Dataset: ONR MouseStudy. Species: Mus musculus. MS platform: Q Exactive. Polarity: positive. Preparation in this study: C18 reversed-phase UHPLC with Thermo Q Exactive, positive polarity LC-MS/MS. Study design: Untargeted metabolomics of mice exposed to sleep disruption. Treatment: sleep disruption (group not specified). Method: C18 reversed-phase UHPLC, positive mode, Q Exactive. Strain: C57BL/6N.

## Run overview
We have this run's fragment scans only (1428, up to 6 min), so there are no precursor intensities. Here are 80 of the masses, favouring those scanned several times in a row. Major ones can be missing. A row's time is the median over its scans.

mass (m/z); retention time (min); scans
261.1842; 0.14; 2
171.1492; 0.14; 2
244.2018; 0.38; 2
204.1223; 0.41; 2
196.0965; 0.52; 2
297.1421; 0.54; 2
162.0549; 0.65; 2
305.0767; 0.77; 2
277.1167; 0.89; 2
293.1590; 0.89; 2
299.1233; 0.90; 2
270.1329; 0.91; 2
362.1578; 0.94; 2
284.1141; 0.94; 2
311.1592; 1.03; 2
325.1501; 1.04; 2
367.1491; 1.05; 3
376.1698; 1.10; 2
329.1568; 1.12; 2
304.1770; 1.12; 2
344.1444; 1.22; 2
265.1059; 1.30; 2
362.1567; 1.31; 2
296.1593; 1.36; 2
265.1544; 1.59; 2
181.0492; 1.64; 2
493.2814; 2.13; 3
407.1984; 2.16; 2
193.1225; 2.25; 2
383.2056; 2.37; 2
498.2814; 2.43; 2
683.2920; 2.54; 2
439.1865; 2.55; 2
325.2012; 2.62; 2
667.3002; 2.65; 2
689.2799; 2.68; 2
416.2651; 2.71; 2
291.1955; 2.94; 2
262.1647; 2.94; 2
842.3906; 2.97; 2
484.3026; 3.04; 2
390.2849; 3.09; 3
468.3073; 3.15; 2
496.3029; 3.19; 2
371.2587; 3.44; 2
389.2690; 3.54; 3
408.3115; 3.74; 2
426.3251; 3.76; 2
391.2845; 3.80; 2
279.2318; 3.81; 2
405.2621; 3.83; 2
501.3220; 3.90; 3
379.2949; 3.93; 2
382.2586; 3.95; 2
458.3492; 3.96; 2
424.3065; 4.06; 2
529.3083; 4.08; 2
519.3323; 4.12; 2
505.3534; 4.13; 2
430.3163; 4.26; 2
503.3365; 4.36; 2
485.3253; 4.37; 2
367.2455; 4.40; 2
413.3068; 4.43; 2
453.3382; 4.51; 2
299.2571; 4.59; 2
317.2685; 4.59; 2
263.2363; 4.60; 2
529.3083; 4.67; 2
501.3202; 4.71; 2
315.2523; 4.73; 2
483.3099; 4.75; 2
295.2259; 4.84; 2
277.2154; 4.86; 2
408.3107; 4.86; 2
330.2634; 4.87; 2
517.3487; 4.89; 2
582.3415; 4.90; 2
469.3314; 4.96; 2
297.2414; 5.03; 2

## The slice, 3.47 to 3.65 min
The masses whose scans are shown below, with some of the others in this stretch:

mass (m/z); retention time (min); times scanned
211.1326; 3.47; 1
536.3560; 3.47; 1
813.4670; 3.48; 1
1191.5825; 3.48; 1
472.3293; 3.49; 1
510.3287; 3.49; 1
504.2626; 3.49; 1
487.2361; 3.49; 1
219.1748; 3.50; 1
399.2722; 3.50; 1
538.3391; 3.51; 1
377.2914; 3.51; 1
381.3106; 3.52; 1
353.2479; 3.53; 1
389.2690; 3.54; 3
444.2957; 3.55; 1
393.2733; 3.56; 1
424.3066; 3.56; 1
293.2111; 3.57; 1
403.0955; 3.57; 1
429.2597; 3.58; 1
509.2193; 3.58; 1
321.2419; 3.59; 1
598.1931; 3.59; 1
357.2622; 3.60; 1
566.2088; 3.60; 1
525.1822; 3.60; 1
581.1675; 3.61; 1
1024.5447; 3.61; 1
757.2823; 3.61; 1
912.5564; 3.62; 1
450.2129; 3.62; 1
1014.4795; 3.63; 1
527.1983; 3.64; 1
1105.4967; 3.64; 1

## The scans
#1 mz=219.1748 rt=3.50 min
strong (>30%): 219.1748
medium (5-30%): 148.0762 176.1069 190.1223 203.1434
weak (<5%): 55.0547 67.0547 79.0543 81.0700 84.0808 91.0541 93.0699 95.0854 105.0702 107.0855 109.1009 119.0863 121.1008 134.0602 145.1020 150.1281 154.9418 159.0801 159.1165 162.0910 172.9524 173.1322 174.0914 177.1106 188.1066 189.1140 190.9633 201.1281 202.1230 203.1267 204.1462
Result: Composition C15H23O+; not identified further.

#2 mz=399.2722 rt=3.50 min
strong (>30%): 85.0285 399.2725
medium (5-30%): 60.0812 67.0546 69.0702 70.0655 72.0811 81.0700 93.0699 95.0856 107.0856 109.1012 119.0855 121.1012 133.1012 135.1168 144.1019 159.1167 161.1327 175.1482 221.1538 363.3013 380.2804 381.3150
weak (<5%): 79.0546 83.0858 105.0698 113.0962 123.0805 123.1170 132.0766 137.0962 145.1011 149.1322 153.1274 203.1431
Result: Fragments with one fitting formula: 161.1327 C12H17+, 159.1167 C12H15+, 149.1322 C11H17+, 145.1011 C11H13+, 135.1168 C10H15+, 123.1170 C9H15+, 119.0855 C9H11+, 109.1012 C8H13+, 107.0856 C8H11+, 105.0698 C8H9+, 95.0856 C7H11+, 93.0699 C7H9+, 85.0285 C4H5O2+, 83.0858 C6H11+, 81.0700 C6H9+, 79.0546 C6H7+, 72.0811 C4H10N+, 70.0655 C4H8N+, 69.0702 C5H9+, 67.0546 C5H7+, 60.0812 C3H10N+. Commonly read as 85.0285 (the acylcarnitine marker), though other structures fit.

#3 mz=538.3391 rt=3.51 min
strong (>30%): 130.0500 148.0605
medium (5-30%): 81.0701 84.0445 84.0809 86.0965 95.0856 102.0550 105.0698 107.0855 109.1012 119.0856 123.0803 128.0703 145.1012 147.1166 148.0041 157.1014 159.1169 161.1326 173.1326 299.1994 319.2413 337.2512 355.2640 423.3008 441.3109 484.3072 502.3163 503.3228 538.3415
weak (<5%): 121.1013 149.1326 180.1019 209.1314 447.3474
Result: Ion C29H48NO8+, likely [M+H]+ of C29H47NO8; structure open. Estimated probability 0.93.
Assigned peaks: 81.0701 = C6H9+; 84.0445 = C4H6NO+; 84.0809 = C5H10N+; 86.0965 = C5H12N+; 95.0856 = C7H11+; 102.0550 = C4H8NO2+; 105.0698 = C8H9+; 107.0855 = C8H11+; 109.1012 = C8H13+; 119.0856 = C9H11+; 123.0803 = C8H11O+; 128.0703 = C6H10NO2+; 130.0500 = C5H8NO3+; 145.1012 = C11H13+; 147.1166 = C11H15+; 148.0605 = C5H10NO4+; 149.1326 = C11H17+; 157.1014 = C12H13+; 159.1169 = C12H15+; 161.1326 = C12H17+; 173.1326 = C13H17+; 180.1019 = C10H14NO2+; 209.1314 = C16H17+; 299.1994 = C20H27O2+; 355.2640 = C24H35O2+; 423.3008 = C24H41NO5+•; 447.3474 = C28H47O4+ (CHNO4 lost); 484.3072 = C29H42NO5+ (3 H2O lost); 502.3163 = C29H44NO6+ (2 H2O lost); 538.3415 = C29H48NO8+ (precursor)

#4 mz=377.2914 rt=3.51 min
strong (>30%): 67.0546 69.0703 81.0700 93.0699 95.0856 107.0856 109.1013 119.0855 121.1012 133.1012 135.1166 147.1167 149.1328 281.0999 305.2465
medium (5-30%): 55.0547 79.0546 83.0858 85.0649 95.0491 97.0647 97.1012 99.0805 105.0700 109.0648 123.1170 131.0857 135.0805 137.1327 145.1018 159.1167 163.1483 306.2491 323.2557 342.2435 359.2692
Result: Fragments with one fitting formula: 163.1483 C12H19+, 159.1167 C12H15+, 149.1328 C11H17+, 147.1167 C11H15+, 145.1018 C11H13+, 137.1327 C10H17+, 135.1166 C10H15+, 131.0857 C10H11+, 123.1170 C9H15+, 119.0855 C9H11+, 109.1013 C8H13+, 107.0856 C8H11+, 105.0700 C8H9+, 97.1012 C7H13+, 95.0856 C7H11+, 93.0699 C7H9+, 83.0858 C6H11+, 81.0700 C6H9+, 79.0546 C6H7+, 69.0703 C5H9+, 67.0546 C5H7+, 55.0547 C4H7+.

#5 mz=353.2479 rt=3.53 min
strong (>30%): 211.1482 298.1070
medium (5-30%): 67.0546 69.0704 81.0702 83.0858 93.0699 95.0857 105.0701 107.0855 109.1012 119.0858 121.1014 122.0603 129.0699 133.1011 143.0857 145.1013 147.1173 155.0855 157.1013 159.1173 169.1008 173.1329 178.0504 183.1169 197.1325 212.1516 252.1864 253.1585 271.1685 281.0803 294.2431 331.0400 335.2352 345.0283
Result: Fragments with one fitting formula: 173.1329 C13H17+, 169.1008 C13H13+, 159.1173 C12H15+, 157.1013 C12H13+, 155.0855 C12H11+, 147.1173 C11H15+, 145.1013 C11H13+, 143.0857 C11H11+, 129.0699 C10H9+, 119.0858 C9H11+, 109.1012 C8H13+, 107.0855 C8H11+, 105.0701 C8H9+, 95.0857 C7H11+, 93.0699 C7H9+, 83.0858 C6H11+, 81.0702 C6H9+, 69.0704 C5H9+, 67.0546 C5H7+.

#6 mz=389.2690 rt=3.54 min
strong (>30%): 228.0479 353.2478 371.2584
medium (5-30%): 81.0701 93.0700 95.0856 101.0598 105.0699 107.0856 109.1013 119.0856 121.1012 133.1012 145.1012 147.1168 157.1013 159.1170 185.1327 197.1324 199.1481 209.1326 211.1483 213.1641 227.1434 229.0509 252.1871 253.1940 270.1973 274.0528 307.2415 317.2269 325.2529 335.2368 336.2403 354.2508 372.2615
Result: Composition C24H37O4+; not identified further. Possibly formed in the source. Estimated probability 1.00.
Assigned peaks: 81.0701 = C6H9+; 93.0700 = C7H9+; 95.0856 = C7H11+; 101.0598 = C5H9O2+; 105.0699 = C8H9+; 107.0856 = C8H11+; 109.1013 = C8H13+; 119.0856 = C9H11+; 145.1012 = C11H13+; 147.1168 = C11H15+; 157.1013 = C12H13+; 159.1170 = C12H15+; 185.1327 = C14H17+; 197.1324 = C15H17+; 199.1481 = C15H19+; 209.1326 = C16H17+; 211.1483 = C16H19+; 213.1641 = C16H21+; 227.1434 = C16H19O+; 252.1871 = C19H24+•; 253.1940 = C19H25+; 270.1973 = C19H26O+•; 307.2415 = C23H31+; 317.2269 = C24H29+; 325.2529 = C23H33O+ (CH2O2 + H2O lost); 335.2368 = C24H31O+ (3 H2O lost); 353.2478 = C24H33O2+ (2 H2O lost); 371.2584 = C24H35O3+ (H2O lost)

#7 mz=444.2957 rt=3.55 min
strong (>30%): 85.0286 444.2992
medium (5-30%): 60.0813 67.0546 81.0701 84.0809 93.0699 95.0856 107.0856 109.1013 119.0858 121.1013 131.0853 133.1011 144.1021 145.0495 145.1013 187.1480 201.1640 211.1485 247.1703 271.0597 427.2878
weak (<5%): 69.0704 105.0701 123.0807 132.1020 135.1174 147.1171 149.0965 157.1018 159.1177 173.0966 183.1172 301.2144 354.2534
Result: Ion C23H42NO7+, likely [M+H]+ of C23H41NO7; structure open. Estimated probability 0.95.
Assigned peaks: 60.0813 = C3H10N+; 67.0546 = C5H7+; 69.0704 = C5H9+; 81.0701 = C6H9+; 84.0809 = C5H10N+; 85.0286 = C4H5O2+; 93.0699 = C7H9+; 95.0856 = C7H11+; 105.0701 = C8H9+; 107.0856 = C8H11+; 109.1013 = C8H13+; 119.0858 = C9H11+; 131.0853 = C10H11+; 132.1020 = C6H14NO2+; 135.1174 = C10H15+; 144.1021 = C7H14NO2+; 145.0495 = C6H9O4+; 145.1013 = C11H13+; 147.1171 = C11H15+; 149.0965 = C10H13O+; 157.1018 = C12H13+; 159.1177 = C12H15+; 173.0966 = C12H13O+; 183.1172 = C14H15+; 187.1480 = C14H19+; 201.1640 = C15H21+; 211.1485 = C16H19+; 301.2144 = C20H29O2+; 444.2992 = C23H42NO7+ (precursor)

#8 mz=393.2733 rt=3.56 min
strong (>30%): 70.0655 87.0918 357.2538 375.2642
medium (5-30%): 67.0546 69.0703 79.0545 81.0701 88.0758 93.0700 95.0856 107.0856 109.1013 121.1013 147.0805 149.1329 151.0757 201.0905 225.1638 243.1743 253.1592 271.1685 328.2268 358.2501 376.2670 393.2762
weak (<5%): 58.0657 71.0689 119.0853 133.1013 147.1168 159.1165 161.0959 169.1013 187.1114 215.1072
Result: Ion C22H37N2O4+, likely [M+H]+ of C22H36N2O4; structure open. Estimated probability 0.84.
Assigned peaks: 58.0657 = C3H8N+; 67.0546 = C5H7+; 69.0703 = C5H9+; 70.0655 = C4H8N+; 79.0545 = C6H7+; 81.0701 = C6H9+; 87.0918 = C4H11N2+; 88.0758 = C4H10NO+; 93.0700 = C7H9+; 95.0856 = C7H11+; 107.0856 = C8H11+; 109.1013 = C8H13+; 119.0853 = C9H11+; 147.0805 = C10H11O+; 147.1168 = C11H15+; 149.1329 = C11H17+; 151.0757 = C9H11O2+; 169.1013 = C13H13+; 187.1114 = C13H15O+; 201.0905 = C13H13O2+; 215.1072 = C14H15O2+; 243.1743 = C17H23O+; 328.2268 = C21H30NO2+; 357.2538 = C22H33N2O2+ (2 H2O lost); 375.2642 = C22H35N2O3+ (H2O lost); 393.2762 = C22H37N2O4+ (precursor)

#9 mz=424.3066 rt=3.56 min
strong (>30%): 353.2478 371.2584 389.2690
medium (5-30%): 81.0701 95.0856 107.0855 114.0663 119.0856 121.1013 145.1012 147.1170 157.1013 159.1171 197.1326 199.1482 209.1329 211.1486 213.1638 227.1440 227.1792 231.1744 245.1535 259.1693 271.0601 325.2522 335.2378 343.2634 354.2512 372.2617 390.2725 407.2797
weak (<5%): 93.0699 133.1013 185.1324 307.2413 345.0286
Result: [M+NH4]+ of C24H38O5; probably 3-alpha-7-beta-12-keto, CC(CCC(=O)O)C1CCC2C3C(O)CC4CC(O)CCC4(C)C3CC(=O)C12C or a near isomer. Estimated probability 0.85.
Assigned peaks: 81.0701 = C6H9+; 93.0699 = C7H9+; 95.0856 = C7H11+; 107.0855 = C8H11+; 119.0856 = C9H11+; 145.1012 = C11H13+; 147.1170 = C11H15+; 157.1013 = C12H13+; 159.1171 = C12H15+; 185.1324 = C14H17+; 197.1326 = C15H17+; 199.1482 = C15H19+; 209.1329 = C16H17+; 211.1486 = C16H19+; 213.1638 = C16H21+; 227.1440 = C16H19O+; 227.1792 = C17H23+; 231.1744 = C16H23O+; 307.2413 = C23H31+; 325.2522 = C23H33O+; 335.2378 = C24H31O+; 343.2634 = C23H35O2+; 353.2478 = C24H33O2+; 371.2584 = C24H35O3+ (2 H2O + NH3 lost); 389.2690 = C24H37O4+ (H2O + NH3 lost); 407.2797 = C24H39O5+ (NH3 lost)
Candidates for C24H38O5 [M+NH4]+, with the chance of each: 3-alpha-7-beta-12-keto, CC(CCC(=O)O)C1CCC2C3C(O)CC4CC(O)CCC4(C)C3CC(=O)C12C: 0.47; CC(CCC(=O)O)C1CCC2C3C(=O)C(O)C4CC(O)CCC4(C)C3CCC12C: 0.05; 3alpha,12beta-Dihydroxy-11-oxo-5beta-cholan-24-oic Acid, CC(CCC(=O)O)C1CCC2C3CCC4CC(O)CCC4(C)C3C(=O)C(O)C12C: 0.04; CC(CCC(=O)O)C1CCC2C3OC(=O)CC4CC(O)CCC4(C)C3CCC12C: 0.03; CC(CCC(=O)O)C1CC(=O)C2C3CCC4CC(O)CCC4(C)C3CC(O)C12C: 0.03; something else: 0.38

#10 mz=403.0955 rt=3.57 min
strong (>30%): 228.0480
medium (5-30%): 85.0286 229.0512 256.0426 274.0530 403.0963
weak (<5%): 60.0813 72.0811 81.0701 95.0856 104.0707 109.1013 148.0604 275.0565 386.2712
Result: Formula candidates: C19H19N2O6S+, score 0.62; C15H19N2O11+, score 0.16. Top candidate: [M+H]+ of C19H18N2O6S. Under C19H19N2O6S+: fragments: 274.0530 C14H12NO3S+, 256.0426 C14H10NO2S+, 228.0480 C13H10NOS+, 104.0707 C4H10NO2+, 85.0286 C4H5O2+. Losses from the precursor: C5H7NO3 to 274.0530.

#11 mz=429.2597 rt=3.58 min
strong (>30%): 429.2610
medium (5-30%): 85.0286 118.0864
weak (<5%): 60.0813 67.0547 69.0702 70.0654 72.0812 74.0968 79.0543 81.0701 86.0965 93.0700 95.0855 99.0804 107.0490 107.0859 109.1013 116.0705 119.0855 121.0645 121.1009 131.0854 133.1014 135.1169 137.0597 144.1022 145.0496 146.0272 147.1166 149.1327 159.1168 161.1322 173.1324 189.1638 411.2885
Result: Elutes with scan 9, and the two masses fit one molecule, C24H38O5, as [M+NH4]+ there and [M+Na]+ here. So this ion is probably C24H38NaO5+.
Assigned peaks: 67.0547 = C5H7+; 69.0702 = C5H9+; 79.0543 = C6H7+; 81.0701 = C6H9+; 85.0286 = C4H5O2+; 93.0700 = C7H9+; 95.0855 = C7H11+; 99.0804 = C6H11O+; 107.0490 = C7H7O+; 107.0859 = C8H11+; 109.1013 = C8H13+; 119.0855 = C9H11+; 121.0645 = C8H9O+; 131.0854 = C10H11+; 135.1169 = C10H15+; 137.0597 = C8H9O2+; 145.0496 = C6H9O4+; 147.1166 = C11H15+; 149.1327 = C11H17+; 159.1168 = C12H15+; 161.1322 = C12H17+; 173.1324 = C13H17+; 189.1638 = C14H21+; 429.2610 = C24H38NaO5+ (precursor)

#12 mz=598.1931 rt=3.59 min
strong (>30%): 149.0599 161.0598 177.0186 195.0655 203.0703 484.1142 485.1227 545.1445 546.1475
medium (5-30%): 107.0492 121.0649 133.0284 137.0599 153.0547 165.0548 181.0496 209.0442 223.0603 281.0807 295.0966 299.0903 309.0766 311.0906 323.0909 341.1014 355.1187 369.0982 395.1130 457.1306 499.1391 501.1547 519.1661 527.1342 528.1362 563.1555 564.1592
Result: Ion C30H32NO12+, likely [M+NH4]+ of C30H28O12; structure open. Estimated probability 0.98.
Assigned peaks: 107.0492 = C7H7O+; 121.0649 = C8H9O+; 133.0284 = C8H5O2+; 137.0599 = C8H9O2+; 149.0599 = C9H9O2+; 153.0547 = C8H9O3+; 161.0598 = C10H9O2+; 165.0548 = C9H9O3+; 177.0186 = C9H5O4+; 181.0496 = C9H9O4+; 195.0655 = C10H11O4+; 203.0703 = C12H11O3+; 209.0442 = C10H9O5+; 223.0603 = C11H11O5+; 281.0807 = C17H13O4+; 295.0966 = C18H15O4+; 299.0903 = C17H15O5+; 309.0766 = C18H13O5+; 311.0906 = C18H15O5+; 323.0909 = C19H15O5+; 341.1014 = C19H17O6+; 355.1187 = C20H19O6+; 369.0982 = C20H17O7+; 395.1130 = C22H19O7+; 484.1142 = C28H20O8+•; 485.1227 = C28H21O8+; 499.1391 = C29H23O8+; 501.1547 = C29H25O8+; 519.1661 = C29H27O9+ (CH5NO3 lost); 527.1342 = C30H23O9+; 545.1445 = C30H25O10+ (2 H2O + NH3 lost); 563.1555 = C30H27O11+ (H2O + NH3 lost); 564.1592 = C30H28O11+•

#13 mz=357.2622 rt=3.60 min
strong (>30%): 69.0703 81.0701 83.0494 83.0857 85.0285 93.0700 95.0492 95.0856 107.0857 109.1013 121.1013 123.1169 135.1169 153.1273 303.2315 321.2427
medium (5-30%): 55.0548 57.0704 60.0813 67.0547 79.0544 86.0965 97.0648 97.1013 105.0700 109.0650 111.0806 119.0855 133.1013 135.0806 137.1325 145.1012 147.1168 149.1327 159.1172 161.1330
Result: Losses from the precursor: 2 H2O to 321.2427, 3 H2O to 303.2315. Fragments with one fitting formula: 161.1330 C12H17+, 159.1172 C12H15+, 149.1327 C11H17+, 147.1168 C11H15+, 145.1012 C11H13+, 137.1325 C10H17+, 135.1169 C10H15+, 123.1169 C9H15+, 119.0855 C9H11+, 109.1013 C8H13+, 107.0857 C8H11+, 105.0700 C8H9+, 97.1013 C7H13+, 95.0856 C7H11+, 93.0700 C7H9+, 86.0965 C5H12N+, 85.0285 C4H5O2+, 83.0857 C6H11+, 81.0701 C6H9+, 79.0544 C6H7+, 69.0703 C5H9+, 67.0547 C5H7+, 60.0813 C3H10N+, 57.0704 C4H9+, 55.0548 C4H7+. Commonly read as 86.0965 (leucine or isoleucine immonium), 85.0285 (the acylcarnitine marker), though other structures fit.

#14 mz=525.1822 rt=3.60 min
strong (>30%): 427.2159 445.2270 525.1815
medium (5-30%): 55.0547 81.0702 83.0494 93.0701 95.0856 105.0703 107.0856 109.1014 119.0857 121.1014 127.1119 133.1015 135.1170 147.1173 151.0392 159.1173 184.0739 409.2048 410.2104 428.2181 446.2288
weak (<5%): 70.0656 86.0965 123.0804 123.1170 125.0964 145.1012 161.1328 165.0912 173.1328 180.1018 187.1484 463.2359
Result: Losses from the precursor: SO3 to 445.2270. Fragments with one fitting formula: 159.1173 C12H15+, 147.1173 C11H15+, 135.1170 C10H15+, 119.0857 C9H11+, 109.1014 C8H13+, 107.0856 C8H11+, 105.0703 C8H9+, 95.0856 C7H11+, 93.0701 C7H9+, 81.0702 C6H9+, 55.0547 C4H7+.

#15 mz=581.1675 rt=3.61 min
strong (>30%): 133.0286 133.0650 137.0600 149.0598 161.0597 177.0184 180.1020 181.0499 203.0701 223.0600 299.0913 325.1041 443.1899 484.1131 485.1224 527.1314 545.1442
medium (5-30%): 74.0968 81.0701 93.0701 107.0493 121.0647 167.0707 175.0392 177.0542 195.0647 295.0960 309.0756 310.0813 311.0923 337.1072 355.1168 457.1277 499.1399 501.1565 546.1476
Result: Comes out with scan 12, and the two masses fit one molecule, C30H28O12, as [M+NH4]+ there and [M+H]+ here. From this scan alone: Losses from the precursor: 2 H2O to 545.1442. Fragments with one fitting formula: 93.0701 C7H9+, 81.0701 C6H9+, 74.0968 C4H12N+.

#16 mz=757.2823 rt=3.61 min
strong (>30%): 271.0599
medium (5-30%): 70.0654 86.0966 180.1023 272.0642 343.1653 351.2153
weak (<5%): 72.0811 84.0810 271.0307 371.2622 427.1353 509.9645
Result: Fragments with one fitting formula: 86.0966 C5H12N+, 70.0654 C4H8N+. Commonly read as 86.0966 (leucine or isoleucine immonium), though other structures fit.

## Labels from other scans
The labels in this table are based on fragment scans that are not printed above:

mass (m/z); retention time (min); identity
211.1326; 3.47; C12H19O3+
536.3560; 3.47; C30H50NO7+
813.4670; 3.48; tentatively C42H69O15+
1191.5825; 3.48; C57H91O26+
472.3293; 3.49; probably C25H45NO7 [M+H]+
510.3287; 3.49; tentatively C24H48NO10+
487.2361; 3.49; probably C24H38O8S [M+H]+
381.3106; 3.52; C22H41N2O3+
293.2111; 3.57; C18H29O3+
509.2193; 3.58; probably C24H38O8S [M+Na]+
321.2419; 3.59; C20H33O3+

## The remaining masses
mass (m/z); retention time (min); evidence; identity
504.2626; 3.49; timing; probably [M+NH4]+ of the molecule that gives 487.2361 (C24H38O8S)
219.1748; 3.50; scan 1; probably C15H23O+
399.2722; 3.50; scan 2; unknown
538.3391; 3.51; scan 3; probably C29H47NO8 [M+H]+
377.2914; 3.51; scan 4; unknown
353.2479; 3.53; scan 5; unknown
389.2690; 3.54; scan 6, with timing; probably [M+H-H2O]+ of the molecule that gives 424.3066 (likely 3-alpha-7-beta-12-keto or an isomer)
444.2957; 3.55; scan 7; probably C23H41NO7 [M+H]+
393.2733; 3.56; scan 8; probably C22H36N2O4 [M+H]+
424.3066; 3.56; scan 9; likely 3-alpha-7-beta-12-keto or an isomer, C24H38O5 [M+NH4]+
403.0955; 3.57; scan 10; unknown
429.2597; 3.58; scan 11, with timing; probably [M+Na]+ of the molecule that gives 424.3066 (likely 3-alpha-7-beta-12-keto or an isomer)
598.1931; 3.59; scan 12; probably C30H28O12 [M+NH4]+
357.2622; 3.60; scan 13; unknown
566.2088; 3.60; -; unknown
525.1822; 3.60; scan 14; unknown
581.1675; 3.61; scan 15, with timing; probably [M+H]+ of the molecule that gives 598.1931 (C30H28O12)
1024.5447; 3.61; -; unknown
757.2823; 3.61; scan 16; unknown
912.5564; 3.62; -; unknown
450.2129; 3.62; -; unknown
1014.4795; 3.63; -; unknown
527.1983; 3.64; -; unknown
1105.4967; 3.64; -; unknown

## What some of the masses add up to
- At 3.49 min, 2 masses probably come from one molecule, C24H38O8S: 487.2361 [M+H]+ and 504.2626 [M+NH4]+.
- At 3.56 min, 3 masses probably come from one molecule, likely 3-alpha-7-beta-12-keto or an isomer (C24H38O5): 424.3066 [M+NH4]+, 429.2597 [M+Na]+ and 389.2690 [M+H-H2O]+.
- At 3.59 min, 2 masses probably come from one molecule, C30H28O12: 598.1931 [M+NH4]+ and 581.1675 [M+H]+.